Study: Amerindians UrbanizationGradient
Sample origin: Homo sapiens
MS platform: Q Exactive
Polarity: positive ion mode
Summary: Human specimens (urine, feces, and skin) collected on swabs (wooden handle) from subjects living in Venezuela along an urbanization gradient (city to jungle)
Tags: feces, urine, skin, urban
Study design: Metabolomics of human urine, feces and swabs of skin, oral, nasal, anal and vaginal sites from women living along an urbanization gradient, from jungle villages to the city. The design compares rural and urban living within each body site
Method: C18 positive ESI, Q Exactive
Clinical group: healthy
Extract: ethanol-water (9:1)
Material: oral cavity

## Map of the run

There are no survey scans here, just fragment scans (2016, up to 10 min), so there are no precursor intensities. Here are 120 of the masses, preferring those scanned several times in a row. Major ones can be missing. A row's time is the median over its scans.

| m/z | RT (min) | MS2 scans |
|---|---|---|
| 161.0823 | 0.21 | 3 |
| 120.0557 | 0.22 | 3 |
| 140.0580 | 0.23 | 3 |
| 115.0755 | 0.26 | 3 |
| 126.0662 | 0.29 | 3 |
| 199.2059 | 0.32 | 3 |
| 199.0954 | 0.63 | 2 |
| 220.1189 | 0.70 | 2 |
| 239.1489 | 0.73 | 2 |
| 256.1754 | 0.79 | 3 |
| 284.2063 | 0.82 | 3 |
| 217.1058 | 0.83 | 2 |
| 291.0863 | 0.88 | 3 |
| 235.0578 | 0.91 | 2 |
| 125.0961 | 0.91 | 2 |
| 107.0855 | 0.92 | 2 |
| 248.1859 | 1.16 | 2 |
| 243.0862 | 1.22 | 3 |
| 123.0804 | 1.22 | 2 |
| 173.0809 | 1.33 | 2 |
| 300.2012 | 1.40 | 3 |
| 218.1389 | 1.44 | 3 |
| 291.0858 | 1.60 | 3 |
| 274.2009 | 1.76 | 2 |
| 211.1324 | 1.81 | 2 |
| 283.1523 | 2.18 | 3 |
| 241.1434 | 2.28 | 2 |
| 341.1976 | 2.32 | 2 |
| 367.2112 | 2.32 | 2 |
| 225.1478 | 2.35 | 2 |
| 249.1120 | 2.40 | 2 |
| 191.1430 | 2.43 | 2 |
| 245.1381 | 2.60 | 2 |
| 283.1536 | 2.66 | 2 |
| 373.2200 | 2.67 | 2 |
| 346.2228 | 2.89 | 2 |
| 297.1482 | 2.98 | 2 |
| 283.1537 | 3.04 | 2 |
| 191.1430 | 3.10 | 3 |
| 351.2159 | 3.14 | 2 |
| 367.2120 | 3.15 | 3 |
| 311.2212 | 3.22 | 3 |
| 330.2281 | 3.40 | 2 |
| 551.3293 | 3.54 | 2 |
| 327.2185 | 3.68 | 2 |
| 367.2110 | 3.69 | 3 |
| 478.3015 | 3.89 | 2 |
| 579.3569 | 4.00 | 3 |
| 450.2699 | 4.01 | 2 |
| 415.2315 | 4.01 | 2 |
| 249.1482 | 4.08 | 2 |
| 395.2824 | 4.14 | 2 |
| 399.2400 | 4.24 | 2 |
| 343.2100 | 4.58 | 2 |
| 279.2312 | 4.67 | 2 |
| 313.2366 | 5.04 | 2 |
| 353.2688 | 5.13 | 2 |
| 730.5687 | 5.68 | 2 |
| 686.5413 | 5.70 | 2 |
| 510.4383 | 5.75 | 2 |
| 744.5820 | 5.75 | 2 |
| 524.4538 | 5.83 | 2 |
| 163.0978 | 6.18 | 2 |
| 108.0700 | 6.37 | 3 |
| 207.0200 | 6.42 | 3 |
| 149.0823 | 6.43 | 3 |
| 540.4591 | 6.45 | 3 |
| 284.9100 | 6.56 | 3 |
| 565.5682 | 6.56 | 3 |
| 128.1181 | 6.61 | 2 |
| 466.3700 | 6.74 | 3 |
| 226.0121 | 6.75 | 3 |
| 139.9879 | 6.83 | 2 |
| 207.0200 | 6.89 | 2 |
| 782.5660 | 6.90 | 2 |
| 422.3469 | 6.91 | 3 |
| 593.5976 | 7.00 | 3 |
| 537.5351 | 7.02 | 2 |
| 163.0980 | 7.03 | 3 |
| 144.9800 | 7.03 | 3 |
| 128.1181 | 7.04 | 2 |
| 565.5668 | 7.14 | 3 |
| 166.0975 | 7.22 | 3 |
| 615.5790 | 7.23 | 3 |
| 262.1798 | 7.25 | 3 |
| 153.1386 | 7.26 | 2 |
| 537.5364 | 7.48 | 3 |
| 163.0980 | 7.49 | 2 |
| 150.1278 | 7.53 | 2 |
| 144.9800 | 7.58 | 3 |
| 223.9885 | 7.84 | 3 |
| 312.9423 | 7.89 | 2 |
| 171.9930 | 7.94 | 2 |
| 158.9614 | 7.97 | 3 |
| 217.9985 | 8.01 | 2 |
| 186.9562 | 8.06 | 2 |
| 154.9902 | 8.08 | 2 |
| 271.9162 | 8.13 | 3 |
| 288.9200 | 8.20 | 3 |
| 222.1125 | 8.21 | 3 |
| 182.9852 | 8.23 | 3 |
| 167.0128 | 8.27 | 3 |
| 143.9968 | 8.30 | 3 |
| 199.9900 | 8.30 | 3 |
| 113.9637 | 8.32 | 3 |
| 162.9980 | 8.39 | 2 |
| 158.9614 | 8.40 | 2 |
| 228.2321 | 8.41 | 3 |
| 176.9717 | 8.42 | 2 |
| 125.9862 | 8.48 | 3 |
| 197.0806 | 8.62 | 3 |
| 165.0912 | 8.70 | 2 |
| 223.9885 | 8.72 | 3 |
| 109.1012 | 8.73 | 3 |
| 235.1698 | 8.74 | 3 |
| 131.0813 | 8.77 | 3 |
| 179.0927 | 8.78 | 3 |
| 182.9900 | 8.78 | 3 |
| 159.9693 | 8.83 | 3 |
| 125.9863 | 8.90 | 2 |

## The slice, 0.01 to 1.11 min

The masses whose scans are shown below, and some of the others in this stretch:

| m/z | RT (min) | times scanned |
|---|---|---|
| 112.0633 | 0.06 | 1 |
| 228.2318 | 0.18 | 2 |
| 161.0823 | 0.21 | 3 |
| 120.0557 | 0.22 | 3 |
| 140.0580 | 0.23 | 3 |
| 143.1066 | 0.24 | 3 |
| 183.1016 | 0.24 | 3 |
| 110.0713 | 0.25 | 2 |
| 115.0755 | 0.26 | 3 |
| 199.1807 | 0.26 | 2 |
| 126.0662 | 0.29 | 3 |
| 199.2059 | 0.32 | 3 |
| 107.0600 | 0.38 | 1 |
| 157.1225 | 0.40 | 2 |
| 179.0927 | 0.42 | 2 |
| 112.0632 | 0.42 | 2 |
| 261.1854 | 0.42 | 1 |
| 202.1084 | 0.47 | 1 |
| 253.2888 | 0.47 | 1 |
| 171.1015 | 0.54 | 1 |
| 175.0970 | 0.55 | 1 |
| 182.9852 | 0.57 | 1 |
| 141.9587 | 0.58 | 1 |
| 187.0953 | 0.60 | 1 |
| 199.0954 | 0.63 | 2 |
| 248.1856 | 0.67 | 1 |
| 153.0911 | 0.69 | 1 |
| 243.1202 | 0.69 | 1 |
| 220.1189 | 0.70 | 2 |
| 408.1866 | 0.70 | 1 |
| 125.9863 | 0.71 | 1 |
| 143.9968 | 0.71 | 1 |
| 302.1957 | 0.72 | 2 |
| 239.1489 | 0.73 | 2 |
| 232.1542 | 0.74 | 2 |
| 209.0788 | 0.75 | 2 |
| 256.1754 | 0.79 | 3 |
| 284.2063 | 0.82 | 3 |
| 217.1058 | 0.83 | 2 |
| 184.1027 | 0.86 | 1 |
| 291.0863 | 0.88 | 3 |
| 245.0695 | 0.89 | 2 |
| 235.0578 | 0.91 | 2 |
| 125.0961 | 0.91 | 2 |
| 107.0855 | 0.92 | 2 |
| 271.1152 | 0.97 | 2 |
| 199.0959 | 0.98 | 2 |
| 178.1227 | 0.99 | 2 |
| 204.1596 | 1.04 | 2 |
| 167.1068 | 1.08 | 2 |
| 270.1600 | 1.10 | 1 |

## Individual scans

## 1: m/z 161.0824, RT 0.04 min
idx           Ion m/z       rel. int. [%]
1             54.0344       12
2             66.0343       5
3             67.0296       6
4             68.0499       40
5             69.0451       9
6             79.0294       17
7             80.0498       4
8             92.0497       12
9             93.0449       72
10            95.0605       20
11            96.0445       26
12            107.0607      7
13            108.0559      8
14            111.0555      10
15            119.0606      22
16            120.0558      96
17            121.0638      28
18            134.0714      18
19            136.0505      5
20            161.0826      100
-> The ion is C8H9N4+. Estimated probability 1.00.
Annotated peaks:
- 54.0344 C3H4N+ (C5H5N3 lost)
- 66.0343 C4H4N+ (C4H5N3 lost)
- 67.0296 C3H3N2+ (C5H6N2 lost)
- 68.0499 C4H6N+ (C4H3N3 lost)
- 69.0451 C3H5N2+ (C5H4N2 lost)
- 79.0294 C4H3N2+ (C4H6N2 lost)
- 80.0498 C5H6N+ (C3H3N3 lost)
- 92.0497 C6H6N+ (C2H3N3 lost)
- 93.0449 C5H5N2+ (C3H4N2 lost)
- 95.0605 C5H7N2+ (C3H2N2 lost)
- 107.0607 C6H7N2+ (C2H2N2 lost)
- 108.0559 C5H6N3+ (C3H3N lost)
- 119.0606 C7H7N2+ (CH2N2 lost)
- 120.0558 C6H6N3+ (C2H3N lost)
- 121.0638 C6H7N3+•
- 134.0714 C7H8N3+ (HCN lost)
- 161.0826 C8H9N4+ precursor

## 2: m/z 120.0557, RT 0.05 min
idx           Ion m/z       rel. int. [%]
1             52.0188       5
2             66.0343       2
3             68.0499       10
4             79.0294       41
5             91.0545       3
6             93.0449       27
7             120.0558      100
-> The ion is C6H6N3+. Estimated probability 1.00.
Annotated peaks:
- 52.0188 C3H2N+ (C3H4N2 lost)
- 66.0343 C4H4N+ (C2H2N2 lost)
- 79.0294 C4H3N2+ (C2H3N lost)
- 93.0449 C5H5N2+ (HCN lost)
- 120.0558 C6H6N3+ precursor

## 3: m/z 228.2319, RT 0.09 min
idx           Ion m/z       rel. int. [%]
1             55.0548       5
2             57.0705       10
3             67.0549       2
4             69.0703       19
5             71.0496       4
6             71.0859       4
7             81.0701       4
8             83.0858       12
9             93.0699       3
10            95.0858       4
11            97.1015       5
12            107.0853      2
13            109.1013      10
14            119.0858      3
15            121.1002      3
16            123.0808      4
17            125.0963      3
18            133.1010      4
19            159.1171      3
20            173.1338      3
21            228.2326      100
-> The ion is C14H30NO+. Estimated probability 0.95.
Annotated peaks:
- 55.0548 C4H7+ (C10H23NO lost)
- 57.0705 C4H9+ (C10H21NO lost)
- 67.0549 C5H7+
- 69.0703 C5H9+ (C9H21NO lost)
- 71.0496 C4H7O+ (C10H23N lost)
- 71.0859 C5H11+ (C9H19NO lost)
- 81.0701 C6H9+
- 83.0858 C6H11+ (C8H19NO lost)
- 93.0699 C7H9+
- 95.0858 C7H11+
- 97.1015 C7H13+ (C7H17NO lost)
- 107.0853 C8H11+
- 109.1013 C8H13+
- 228.2326 C14H30NO+ precursor

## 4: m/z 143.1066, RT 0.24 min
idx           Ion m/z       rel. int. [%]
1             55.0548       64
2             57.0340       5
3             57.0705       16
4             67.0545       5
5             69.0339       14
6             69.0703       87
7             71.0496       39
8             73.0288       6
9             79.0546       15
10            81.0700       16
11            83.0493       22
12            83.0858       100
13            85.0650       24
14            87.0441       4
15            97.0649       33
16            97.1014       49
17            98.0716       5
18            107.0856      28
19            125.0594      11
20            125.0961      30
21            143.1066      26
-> Ion C8H15O2+, likely [M+H]+ of C8H14O2; structure open. Estimated probability 0.81.
Chance of each structure for C8H14O2 [M+H]+:
- CCCC1CCCC(=O)O1: 10%
- other: 90%
Annotated peaks:
- 55.0548 C4H7+ (C4H8O2 lost)
- 57.0340 C3H5O+ (C5H10O lost)
- 57.0705 C4H9+ (C4H6O2 lost)
- 67.0545 C5H7+ (C3H8O2 lost)
- 69.0339 C4H5O+ (C4H10O lost)
- 69.0703 C5H9+ (C3H6O2 lost)
- 71.0496 C4H7O+ (C4H8O lost)
- 73.0288 C3H5O2+ (C5H10 lost)
- 79.0546 C6H7+
- 81.0700 C6H9+ (C2H6O2 lost)
- 83.0493 C5H7O+ (C3H8O lost)
- 83.0858 C6H11+ (C2H4O2 lost)
- 85.0650 C5H9O+ (C3H6O lost)
- 87.0441 C4H7O2+ (C4H8 lost)
- 97.0649 C6H9O+ (C2H6O lost)
- 97.1014 C7H13+ (CH2O2 lost)
- 107.0856 C8H11+ (2 H2O lost)
- 143.1066 C8H15O2+ precursor

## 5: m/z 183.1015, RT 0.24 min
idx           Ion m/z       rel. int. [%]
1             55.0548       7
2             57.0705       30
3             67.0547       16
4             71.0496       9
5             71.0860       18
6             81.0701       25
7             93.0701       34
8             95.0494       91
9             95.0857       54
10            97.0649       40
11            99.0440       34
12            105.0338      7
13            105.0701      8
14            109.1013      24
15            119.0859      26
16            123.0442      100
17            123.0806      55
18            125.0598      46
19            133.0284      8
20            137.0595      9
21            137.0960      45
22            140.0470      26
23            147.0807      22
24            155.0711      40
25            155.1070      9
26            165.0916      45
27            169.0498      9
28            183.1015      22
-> The ion is C10H15O3+. Estimated probability 1.00.
Annotated peaks:
- 55.0548 C4H7+ (C6H8O3 lost)
- 57.0705 C4H9+ (C6H6O3 lost)
- 67.0547 C5H7+ (C5H8O3 lost)
- 71.0496 C4H7O+ (C6H8O2 lost)
- 71.0860 C5H11+ (C5H4O3 lost)
- 81.0701 C6H9+ (C4H6O3 lost)
- 93.0701 C7H9+ (C3H6O3 lost)
- 95.0494 C6H7O+ (C4H8O2 lost)
- 95.0857 C7H11+ (C3H4O3 lost)
- 97.0649 C6H9O+ (C4H6O2 lost)
- 99.0440 C5H7O2+ (C5H8O lost)
- 105.0338 C7H5O+
- 105.0701 C8H9+ (C2H6O3 lost)
- 109.1013 C8H13+ (C2H2O3 lost)
- 119.0859 C9H11+ (CH2O2 + H2O lost)
- 123.0442 C7H7O2+ (C3H8O lost)
- 125.0598 C7H9O2+ (C3H6O lost)
- 137.0595 C8H9O2+ (C2H6O lost)
- 137.0960 C9H13O+ (CH2O2 lost)
- 140.0470 C7H8O3+•
- 147.0807 C10H11O+ (2 H2O lost)
- 155.0711 C8H11O3+ (C2H4 lost)
- 155.1070 C9H15O2+ (CO lost)
- 165.0916 C10H13O2+ (H2O lost)
- 183.1015 C10H15O3+ precursor

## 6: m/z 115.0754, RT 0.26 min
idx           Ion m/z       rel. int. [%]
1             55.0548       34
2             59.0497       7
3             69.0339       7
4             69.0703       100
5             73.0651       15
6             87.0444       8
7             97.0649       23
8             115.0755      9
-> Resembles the [M+H]+ spectrum of Mevalolactone (CC1(O)CCOC(=O)C1, m/z 131.0703); the precursor differs by -O. 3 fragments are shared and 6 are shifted. Formula C6H10O2, [M+H]+. Reads as one oxygen fewer (a deoxy form).
Annotated peaks:
- 55.0548 C4H7+ (C2H4O2 lost)
- 59.0497 C3H7O+ (C3H4O lost)
- 69.0339 C4H5O+ (C2H6O lost)
- 69.0703 C5H9+ (CH2O2 lost)
- 73.0651 C4H9O+ (C2H2O lost)
- 87.0444 C4H7O2+ (C2H4 lost)
- 97.0649 C6H9O+ (H2O lost)
- 115.0755 C6H11O2+ precursor

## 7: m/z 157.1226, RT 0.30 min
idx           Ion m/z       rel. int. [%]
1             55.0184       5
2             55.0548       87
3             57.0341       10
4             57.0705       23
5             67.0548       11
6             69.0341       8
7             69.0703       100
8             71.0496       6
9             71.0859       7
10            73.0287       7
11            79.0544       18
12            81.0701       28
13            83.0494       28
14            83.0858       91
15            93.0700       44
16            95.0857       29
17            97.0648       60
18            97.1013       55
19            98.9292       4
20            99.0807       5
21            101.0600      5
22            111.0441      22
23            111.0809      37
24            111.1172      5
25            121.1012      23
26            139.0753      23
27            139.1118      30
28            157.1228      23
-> Ion C9H17O2+, likely [M+H]+ of C9H16O2; structure open. Estimated probability 0.97.
Chance of each structure for C9H16O2 [M+H]+:
- Hept-trans-2-en-1-yl acetate, CCCCC=CCOC(C)=O: 7%
- hex-2-en-1-yl propanoate, CCCC=CCOC(=O)CC: 6%
- Delta-nonalactone, CCCCC1CCCC(=O)O1: 4%
- Allyl hexanoate, C=CCOC(=O)CCCCC: 3%
- other: 80%
Annotated peaks:
- 55.0184 C3H3O+ (C6H14O lost)
- 55.0548 C4H7+ (C5H10O2 lost)
- 57.0341 C3H5O+ (C6H12O lost)
- 57.0705 C4H9+ (C5H8O2 lost)
- 67.0548 C5H7+ (C4H10O2 lost)
- 69.0341 C4H5O+ (C5H12O lost)
- 69.0703 C5H9+ (C4H8O2 lost)
- 71.0496 C4H7O+ (C5H10O lost)
- 71.0859 C5H11+ (C4H6O2 lost)
- 73.0287 C3H5O2+ (C6H12 lost)
- 79.0544 C6H7+
- 81.0701 C6H9+ (C3H8O2 lost)
- 83.0494 C5H7O+ (C4H10O lost)
- 83.0858 C6H11+ (C3H6O2 lost)
- 93.0700 C7H9+
- 95.0857 C7H11+ (C2H6O2 lost)
- 97.0648 C6H9O+ (C3H8O lost)
- 97.1013 C7H13+ (C2H4O2 lost)
- 99.0807 C6H11O+ (C3H6O lost)
- 101.0600 C5H9O2+ (C4H8 lost)
- 111.0809 C7H11O+ (C2H6O lost)
- 111.1172 C8H15+ (CH2O2 lost)
- 139.1118 C9H15O+ (H2O lost)
- 157.1228 C9H17O2+ precursor

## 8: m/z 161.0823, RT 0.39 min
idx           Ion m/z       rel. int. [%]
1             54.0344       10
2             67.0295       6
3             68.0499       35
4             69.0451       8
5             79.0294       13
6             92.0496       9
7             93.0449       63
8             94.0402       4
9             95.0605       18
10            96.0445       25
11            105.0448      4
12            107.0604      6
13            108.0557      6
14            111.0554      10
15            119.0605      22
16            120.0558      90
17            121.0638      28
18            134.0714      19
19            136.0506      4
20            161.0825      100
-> The ion is C8H9N4+. Estimated probability 1.00.
Annotated peaks:
- 54.0344 C3H4N+ (C5H5N3 lost)
- 67.0295 C3H3N2+ (C5H6N2 lost)
- 68.0499 C4H6N+ (C4H3N3 lost)
- 69.0451 C3H5N2+ (C5H4N2 lost)
- 79.0294 C4H3N2+ (C4H6N2 lost)
- 92.0496 C6H6N+ (C2H3N3 lost)
- 93.0449 C5H5N2+ (C3H4N2 lost)
- 94.0402 C4H4N3+ (C4H5N lost)
- 95.0605 C5H7N2+ (C3H2N2 lost)
- 105.0448 C6H5N2+ (C2H4N2 lost)
- 107.0604 C6H7N2+ (C2H2N2 lost)
- 108.0557 C5H6N3+ (C3H3N lost)
- 119.0605 C7H7N2+ (CH2N2 lost)
- 120.0558 C6H6N3+ (C2H3N lost)
- 121.0638 C6H7N3+•
- 134.0714 C7H8N3+ (HCN lost)
- 161.0825 C8H9N4+ precursor

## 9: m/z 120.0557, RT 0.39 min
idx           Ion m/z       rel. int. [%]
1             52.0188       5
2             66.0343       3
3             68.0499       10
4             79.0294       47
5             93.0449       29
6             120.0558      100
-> The ion is C6H6N3+. Estimated probability 1.00.
Annotated peaks:
- 52.0188 C3H2N+ (C3H4N2 lost)
- 66.0343 C4H4N+ (C2H2N2 lost)
- 79.0294 C4H3N2+ (C2H3N lost)
- 93.0449 C5H5N2+ (HCN lost)
- 120.0558 C6H6N3+ precursor

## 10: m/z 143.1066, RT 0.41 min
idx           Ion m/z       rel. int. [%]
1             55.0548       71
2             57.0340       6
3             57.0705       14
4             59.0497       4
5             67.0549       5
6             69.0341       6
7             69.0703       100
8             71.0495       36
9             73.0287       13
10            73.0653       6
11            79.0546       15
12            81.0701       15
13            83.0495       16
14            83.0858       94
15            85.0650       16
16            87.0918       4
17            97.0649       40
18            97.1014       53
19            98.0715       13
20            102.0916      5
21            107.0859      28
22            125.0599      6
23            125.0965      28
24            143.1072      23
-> Ion C8H15O2+, likely [M+H]+ of C8H14O2; structure open. Estimated probability 0.81.
Chance of each structure for C8H14O2 [M+H]+:
- CCCC1CCCC(=O)O1: 10%
- other: 90%
Annotated peaks:
- 55.0548 C4H7+ (C4H8O2 lost)
- 57.0340 C3H5O+ (C5H10O lost)
- 57.0705 C4H9+ (C4H6O2 lost)
- 59.0497 C3H7O+ (C5H8O lost)
- 67.0549 C5H7+ (C3H8O2 lost)
- 69.0341 C4H5O+ (C4H10O lost)
- 69.0703 C5H9+ (C3H6O2 lost)
- 71.0495 C4H7O+ (C4H8O lost)
- 73.0287 C3H5O2+ (C5H10 lost)
- 73.0653 C4H9O+ (C4H6O lost)
- 79.0546 C6H7+
- 81.0701 C6H9+ (C2H6O2 lost)
- 83.0495 C5H7O+ (C3H8O lost)
- 83.0858 C6H11+ (C2H4O2 lost)
- 85.0650 C5H9O+ (C3H6O lost)
- 97.0649 C6H9O+ (C2H6O lost)
- 97.1014 C7H13+ (CH2O2 lost)
- 107.0859 C8H11+ (2 H2O lost)
- 143.1072 C8H15O2+ precursor

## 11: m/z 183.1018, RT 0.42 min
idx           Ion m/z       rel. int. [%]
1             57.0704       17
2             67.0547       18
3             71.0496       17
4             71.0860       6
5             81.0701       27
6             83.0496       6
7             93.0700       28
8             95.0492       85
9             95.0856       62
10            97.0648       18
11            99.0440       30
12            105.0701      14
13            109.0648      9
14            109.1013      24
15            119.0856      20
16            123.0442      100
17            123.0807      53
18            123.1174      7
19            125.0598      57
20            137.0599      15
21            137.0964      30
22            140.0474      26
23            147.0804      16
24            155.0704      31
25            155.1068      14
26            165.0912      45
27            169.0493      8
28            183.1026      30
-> The ion is C10H15O3+. Estimated probability 1.00.
Annotated peaks:
- 57.0704 C4H9+ (C6H6O3 lost)
- 67.0547 C5H7+ (C5H8O3 lost)
- 71.0496 C4H7O+ (C6H8O2 lost)
- 71.0860 C5H11+ (C5H4O3 lost)
- 81.0701 C6H9+ (C4H6O3 lost)
- 83.0496 C5H7O+ (C5H8O2 lost)
- 93.0700 C7H9+ (C3H6O3 lost)
- 95.0492 C6H7O+ (C4H8O2 lost)
- 95.0856 C7H11+ (C3H4O3 lost)
- 97.0648 C6H9O+ (C4H6O2 lost)
- 99.0440 C5H7O2+ (C5H8O lost)
- 105.0701 C8H9+ (C2H6O3 lost)
- 109.0648 C7H9O+ (C3H6O2 lost)
- 109.1013 C8H13+ (C2H2O3 lost)
- 119.0856 C9H11+ (CH2O2 + H2O lost)
- 123.0442 C7H7O2+ (C3H8O lost)
- 125.0598 C7H9O2+ (C3H6O lost)
- 137.0599 C8H9O2+ (C2H6O lost)
- 137.0964 C9H13O+ (CH2O2 lost)
- 140.0474 C7H8O3+•
- 147.0804 C10H11O+ (2 H2O lost)
- 155.0704 C8H11O3+ (C2H4 lost)
- 155.1068 C9H15O2+ (CO lost)
- 165.0912 C10H13O2+ (H2O lost)
- 183.1026 C10H15O3+ precursor

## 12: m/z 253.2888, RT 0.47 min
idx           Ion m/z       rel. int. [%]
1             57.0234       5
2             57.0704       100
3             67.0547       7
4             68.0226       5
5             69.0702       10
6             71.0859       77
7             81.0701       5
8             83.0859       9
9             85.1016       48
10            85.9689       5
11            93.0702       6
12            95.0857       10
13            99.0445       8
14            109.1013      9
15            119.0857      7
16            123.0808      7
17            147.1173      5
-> The ion is C18H37+. Estimated probability 1.00.
Annotated peaks:
- 57.0704 C4H9+ (C14H28 lost)
- 69.0702 C5H9+ (C13H28 lost)
- 71.0859 C5H11+ (C13H26 lost)
- 83.0859 C6H11+ (C12H26 lost)
- 85.1016 C6H13+ (C12H24 lost)

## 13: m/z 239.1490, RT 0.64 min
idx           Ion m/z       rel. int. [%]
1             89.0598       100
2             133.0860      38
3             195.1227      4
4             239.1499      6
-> The ion is C10H23O6+. Estimated probability 1.00. Likely class: Organooxygen compounds. Possibly formed in the source.
Annotated peaks:
- 89.0598 C4H9O2+ (C6H14O4 lost)
- 133.0860 C6H13O3+ (C4H10O3 lost)
- 195.1227 C8H19O5+ (C2H4O lost)
- 239.1499 C10H23O6+ precursor

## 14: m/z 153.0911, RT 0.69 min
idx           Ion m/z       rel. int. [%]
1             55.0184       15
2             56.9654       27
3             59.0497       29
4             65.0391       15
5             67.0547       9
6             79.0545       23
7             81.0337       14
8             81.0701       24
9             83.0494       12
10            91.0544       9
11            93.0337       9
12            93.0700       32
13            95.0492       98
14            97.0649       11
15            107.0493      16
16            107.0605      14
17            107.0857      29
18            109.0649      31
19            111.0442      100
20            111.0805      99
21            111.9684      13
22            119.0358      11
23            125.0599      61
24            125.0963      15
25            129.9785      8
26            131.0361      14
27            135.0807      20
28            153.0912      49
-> The ion is C9H13O2+. Estimated probability 1.00.
Annotated peaks:
- 55.0184 C3H3O+ (C6H10O lost)
- 59.0497 C3H7O+ (C6H6O lost)
- 65.0391 C5H5+ (C4H8O2 lost)
- 67.0547 C5H7+ (C4H6O2 lost)
- 79.0545 C6H7+ (C3H6O2 lost)
- 81.0337 C5H5O+ (C4H8O lost)
- 81.0701 C6H9+ (C3H4O2 lost)
- 83.0494 C5H7O+ (C4H6O lost)
- 91.0544 C7H7+ (C2H6O2 lost)
- 93.0337 C6H5O+ (C3H8O lost)
- 93.0700 C7H9+ (C2H4O2 lost)
- 95.0492 C6H7O+ (C3H6O lost)
- 97.0649 C6H9O+ (C3H4O lost)
- 107.0493 C7H7O+ (C2H6O lost)
- 107.0857 C8H11+ (CH2O2 lost)
- 109.0649 C7H9O+ (C2H4O lost)
- 111.0442 C6H7O2+ (C3H6 lost)
- 111.0805 C7H11O+ (C2H2O lost)
- 125.0599 C7H9O2+ (C2H4 lost)
- 153.0912 C9H13O2+ precursor

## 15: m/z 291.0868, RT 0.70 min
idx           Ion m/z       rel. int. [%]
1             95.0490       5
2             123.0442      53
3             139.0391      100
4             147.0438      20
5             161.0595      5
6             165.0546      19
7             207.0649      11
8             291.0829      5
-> [M+H]+ of epicatechin (C15H14O6); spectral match. Oc1cc(O)c2c(c1)OC(c1ccc(O)c(O)c1)C(O)C2 Alternative with the same formula: 3`,4,4`,5,7-Pentahydroxyflavan (Oc1cc(O)c2c(c1)OC(c1ccc(O)c(O)c1)CC2O).
Annotated peaks:
- 95.0490 C6H7O+ (C9H8O5 lost)
- 123.0442 C7H7O2+ (C8H8O4 lost)
- 139.0391 C7H7O3+ (C8H8O3 lost)
- 147.0438 C9H7O2+ (C6H8O4 lost)
- 161.0595 C10H9O2+ (C5H6O4 lost)
- 165.0546 C9H9O3+ (C6H6O3 lost)
- 207.0649 C11H11O4+ (C4H4O2 lost)

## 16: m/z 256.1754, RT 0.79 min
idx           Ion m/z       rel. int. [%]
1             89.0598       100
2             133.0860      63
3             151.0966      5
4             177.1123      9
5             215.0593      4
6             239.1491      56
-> Formula C10H22O6, ion [M+NH4]+. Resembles pentaethylene glycol (OCCOCCOCCOCCOCCO) but not peak for peak; possibly an isomer.
Annotated peaks:
- 89.0598 C4H9O2+
- 133.0860 C6H13O3+
- 177.1123 C8H17O4+

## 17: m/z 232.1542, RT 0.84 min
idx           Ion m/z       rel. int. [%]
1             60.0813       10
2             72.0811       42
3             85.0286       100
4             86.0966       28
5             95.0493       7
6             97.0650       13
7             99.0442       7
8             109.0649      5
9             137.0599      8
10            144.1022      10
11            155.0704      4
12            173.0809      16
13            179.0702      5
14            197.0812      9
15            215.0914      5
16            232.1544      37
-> CAR 4:0, C11H21NO4, [M+H]+; acylcarnitine by its class-specific fragments.
Annotated peaks:
- 60.0813 C3H10N+ (C8H12O4 lost)
- 72.0811 C4H10N+ (C7H12O4 lost)
- 85.0286 C4H5O2+ (C7H17NO2 lost)
- 86.0966 C5H12N+ (C6H10O4 lost)
- 95.0493 C6H7O+
- 97.0650 C6H9O+ (C5H13NO3 lost)
- 99.0442 C5H7O2+ (C6H15NO2 lost)
- 109.0649 C7H9O+
- 137.0599 C8H9O2+
- 144.1022 C7H14NO2+ (C4H8O2 lost)
- 155.0704 C8H11O3+
- 173.0809 C8H13O4+ (C3H9N lost)
- 232.1544 C11H22NO4+ precursor

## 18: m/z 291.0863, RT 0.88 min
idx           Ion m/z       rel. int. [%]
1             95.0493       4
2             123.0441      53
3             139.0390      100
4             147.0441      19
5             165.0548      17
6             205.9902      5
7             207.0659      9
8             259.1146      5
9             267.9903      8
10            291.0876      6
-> Putatively epicatechin (C15H14O6, [M+H]+): Oc1cc(O)c2c(c1)OC(c1ccc(O)c(O)c1)C(O)C2 Could also be 3`,4,4`,5,7-Pentahydroxyflavan (Oc1cc(O)c2c(c1)OC(c1ccc(O)c(O)c1)CC2O).
Annotated peaks:
- 95.0493 C6H7O+ (C9H8O5 lost)
- 123.0441 C7H7O2+ (C8H8O4 lost)
- 139.0390 C7H7O3+ (C8H8O3 lost)
- 147.0441 C9H7O2+ (C6H8O4 lost)
- 165.0548 C9H9O3+ (C6H6O3 lost)
- 207.0659 C11H11O4+ (C4H4O2 lost)
- 291.0876 C15H15O6+ precursor

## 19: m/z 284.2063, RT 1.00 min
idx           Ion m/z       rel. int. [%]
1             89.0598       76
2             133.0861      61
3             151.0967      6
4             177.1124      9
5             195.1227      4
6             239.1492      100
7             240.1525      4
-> [M+NH4]+ of C12H26O6; best candidate, uncertain: 3,6,9,12,15-Pentaoxaheptadecan-1-ol, CCOCCOCCOCCOCCOCCO. Estimated probability 0.55.
Chance of each structure for C12H26O6 [M+NH4]+:
- 3,6,9,12,15-Pentaoxaheptadecan-1-ol, CCOCCOCCOCCOCCOCCO: 55%
- other: 45%
Annotated peaks:
- 89.0598 C4H9O2+
- 133.0861 C6H13O3+
- 151.0967 C6H15O4+ (C6H15NO2 lost)
- 195.1227 C8H19O5+ (C4H11NO lost)
- 239.1492 C10H23O6+ (C2H7N lost)

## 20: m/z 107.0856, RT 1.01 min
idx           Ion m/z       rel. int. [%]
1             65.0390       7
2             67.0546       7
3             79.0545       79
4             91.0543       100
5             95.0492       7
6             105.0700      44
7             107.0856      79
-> The ion is C8H11+. Possibly formed in the source. Estimated probability 1.00.
Annotated peaks:
- 65.0390 C5H5+ (C3H6 lost)
- 67.0546 C5H7+ (C3H4 lost)
- 79.0545 C6H7+ (C2H4 lost)
- 91.0543 C7H7+ (CH4 lost)
- 107.0856 C8H11+ precursor

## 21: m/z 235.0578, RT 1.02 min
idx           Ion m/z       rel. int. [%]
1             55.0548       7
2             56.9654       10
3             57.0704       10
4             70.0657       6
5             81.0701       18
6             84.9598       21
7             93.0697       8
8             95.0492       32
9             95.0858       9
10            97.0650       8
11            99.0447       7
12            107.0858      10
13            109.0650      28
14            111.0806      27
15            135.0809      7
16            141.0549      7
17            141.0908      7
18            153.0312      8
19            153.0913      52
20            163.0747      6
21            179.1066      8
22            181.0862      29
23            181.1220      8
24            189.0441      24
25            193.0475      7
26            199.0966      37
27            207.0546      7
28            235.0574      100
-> Mass differences fit C2H2O to 193.0475. By mass alone: 141.0549 C7H9O3+, 111.0806 C7H11O+, 109.0650 C7H9O+, 107.0858 C8H11+, 99.0447 C5H7O2+, 97.0650 C6H9O+, 95.0858 C7H11+, 93.0697 C7H9+, 81.0701 C6H9+, 70.0657 C4H8N+, 57.0704 C4H9+, 55.0548 C4H7+.

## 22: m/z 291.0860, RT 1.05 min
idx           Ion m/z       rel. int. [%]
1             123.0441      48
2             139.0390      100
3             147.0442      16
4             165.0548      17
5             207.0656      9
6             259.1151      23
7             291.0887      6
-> Level 2: epicatechin | C15H14O6 | [M+H]+ | Oc1cc(O)c2c(c1)OC(c1ccc(O)c(O)c1)C(O)C2 Could also be 3`,4,4`,5,7-Pentahydroxyflavan (Oc1cc(O)c2c(c1)OC(c1ccc(O)c(O)c1)CC2O).
Annotated peaks:
- 123.0441 C7H7O2+ (C8H8O4 lost)
- 139.0390 C7H7O3+ (C8H8O3 lost)
- 147.0442 C9H7O2+ (C6H8O4 lost)
- 165.0548 C9H9O3+ (C6H6O3 lost)
- 207.0656 C11H11O4+ (C4H4O2 lost)
- 291.0887 C15H15O6+ precursor

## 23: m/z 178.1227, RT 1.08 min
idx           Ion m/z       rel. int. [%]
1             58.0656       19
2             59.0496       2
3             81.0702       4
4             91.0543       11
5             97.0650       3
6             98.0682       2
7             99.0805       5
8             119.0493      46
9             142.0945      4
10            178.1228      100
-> The ion is C11H16NO+. Estimated probability 1.00.
Chance of each structure for C11H16NO [M]+:
- (3-formylphenyl)methyl-trimethylazanium, C[N+](C)(C)Cc1cccc(C=O)c1: 29%
- (2-formylphenyl)methyl-trimethylazanium, C[N+](C)(C)Cc1ccccc1C=O: 27%
- trimethyl(phenacyl)azanium, C[N+](C)(C)CC(=O)c1ccccc1: 16%
- (4-formylphenyl)methyl-trimethylazanium, C[N+](C)(C)Cc1ccc(C=O)cc1: 4%
- other: 24%
Annotated peaks:
- 58.0656 C3H8N+ (C8H8O lost)
- 59.0496 C3H7O+ (C8H9N lost)
- 81.0702 C6H9+ (C5H7NO lost)
- 91.0543 C7H7+ (C4H9NO lost)
- 97.0650 C6H9O+ (C5H7N lost)
- 99.0805 C6H11O+ (C5H5N lost)
- 119.0493 C8H7O+ (C3H9N lost)
- 178.1228 C11H16NO+ precursor

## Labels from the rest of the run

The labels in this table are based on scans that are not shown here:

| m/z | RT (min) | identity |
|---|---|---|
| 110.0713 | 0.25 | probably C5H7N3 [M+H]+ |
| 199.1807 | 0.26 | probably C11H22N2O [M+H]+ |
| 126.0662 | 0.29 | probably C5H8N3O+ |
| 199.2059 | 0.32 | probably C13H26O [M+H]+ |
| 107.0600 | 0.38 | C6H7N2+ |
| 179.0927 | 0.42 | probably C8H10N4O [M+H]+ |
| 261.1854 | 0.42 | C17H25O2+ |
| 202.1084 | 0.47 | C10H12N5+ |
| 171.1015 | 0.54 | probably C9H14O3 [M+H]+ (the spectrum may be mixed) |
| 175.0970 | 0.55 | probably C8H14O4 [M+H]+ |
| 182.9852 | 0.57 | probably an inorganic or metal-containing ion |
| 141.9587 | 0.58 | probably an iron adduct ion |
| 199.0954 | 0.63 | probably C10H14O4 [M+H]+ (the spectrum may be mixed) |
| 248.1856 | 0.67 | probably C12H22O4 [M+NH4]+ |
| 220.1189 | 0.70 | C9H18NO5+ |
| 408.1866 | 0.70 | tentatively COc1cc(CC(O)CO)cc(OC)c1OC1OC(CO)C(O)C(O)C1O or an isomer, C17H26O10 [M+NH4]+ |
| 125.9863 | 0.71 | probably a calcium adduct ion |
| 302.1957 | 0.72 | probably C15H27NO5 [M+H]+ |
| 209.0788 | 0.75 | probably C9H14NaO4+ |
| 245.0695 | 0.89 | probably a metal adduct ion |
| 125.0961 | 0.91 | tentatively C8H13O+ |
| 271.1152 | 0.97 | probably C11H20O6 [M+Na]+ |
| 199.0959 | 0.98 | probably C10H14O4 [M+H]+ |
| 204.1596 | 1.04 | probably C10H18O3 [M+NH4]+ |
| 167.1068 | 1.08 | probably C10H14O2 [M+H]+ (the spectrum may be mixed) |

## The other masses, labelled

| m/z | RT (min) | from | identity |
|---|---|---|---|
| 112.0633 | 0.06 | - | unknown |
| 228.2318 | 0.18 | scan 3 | C14H30NO+ |
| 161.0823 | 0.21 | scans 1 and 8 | C8H9N4+ |
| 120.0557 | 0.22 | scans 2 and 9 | C6H6N3+ |
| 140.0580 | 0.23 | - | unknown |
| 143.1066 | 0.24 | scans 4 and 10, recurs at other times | probably C8H14O2 [M+H]+ (perhaps background, or a peak's tail) |
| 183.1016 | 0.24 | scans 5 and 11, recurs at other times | C10H15O3+ (perhaps background, or a peak's tail) |
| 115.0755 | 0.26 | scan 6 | probably C6H10O2 [M+H]+ |
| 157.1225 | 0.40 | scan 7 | probably C9H16O2 [M+H]+ |
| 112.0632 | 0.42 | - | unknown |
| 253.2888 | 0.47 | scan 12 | C18H37+ |
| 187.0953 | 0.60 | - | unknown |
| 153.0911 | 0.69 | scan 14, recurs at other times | C9H13O2+ (perhaps background, or a peak's tail) |
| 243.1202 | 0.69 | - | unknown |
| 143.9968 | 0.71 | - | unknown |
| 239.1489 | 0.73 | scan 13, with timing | probably [M+H]+ of the molecule that gives 256.1754 (tentatively pentaethylene glycol or an isomer), usually a lab contaminant |
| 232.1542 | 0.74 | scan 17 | CAR 4:0, C11H21NO4 [M+H]+ |
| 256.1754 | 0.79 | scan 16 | tentatively pentaethylene glycol or an isomer, C10H22O6 [M+NH4]+, usually a lab contaminant |
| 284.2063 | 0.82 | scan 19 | tentatively 3,6,9,12,15-Pentaoxaheptadecan-1-ol, C12H26O6 [M+NH4]+, usually a lab contaminant |
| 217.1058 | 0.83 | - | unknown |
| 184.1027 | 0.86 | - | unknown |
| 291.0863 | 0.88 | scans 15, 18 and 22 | putatively epicatechin or an isomer, C15H14O6 [M+H]+ |
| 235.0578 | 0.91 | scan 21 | unknown |
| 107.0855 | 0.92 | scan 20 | C8H11+ |
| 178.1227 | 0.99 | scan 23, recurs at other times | C11H16NO+ (perhaps background, or a peak's tail) |
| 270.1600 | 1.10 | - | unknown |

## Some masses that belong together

- At 0.79 min, 2 masses probably come from one molecule, tentatively pentaethylene glycol or an isomer (C10H22O6), usually a lab contaminant: 256.1754 [M+NH4]+ and 239.1489 [M+H]+.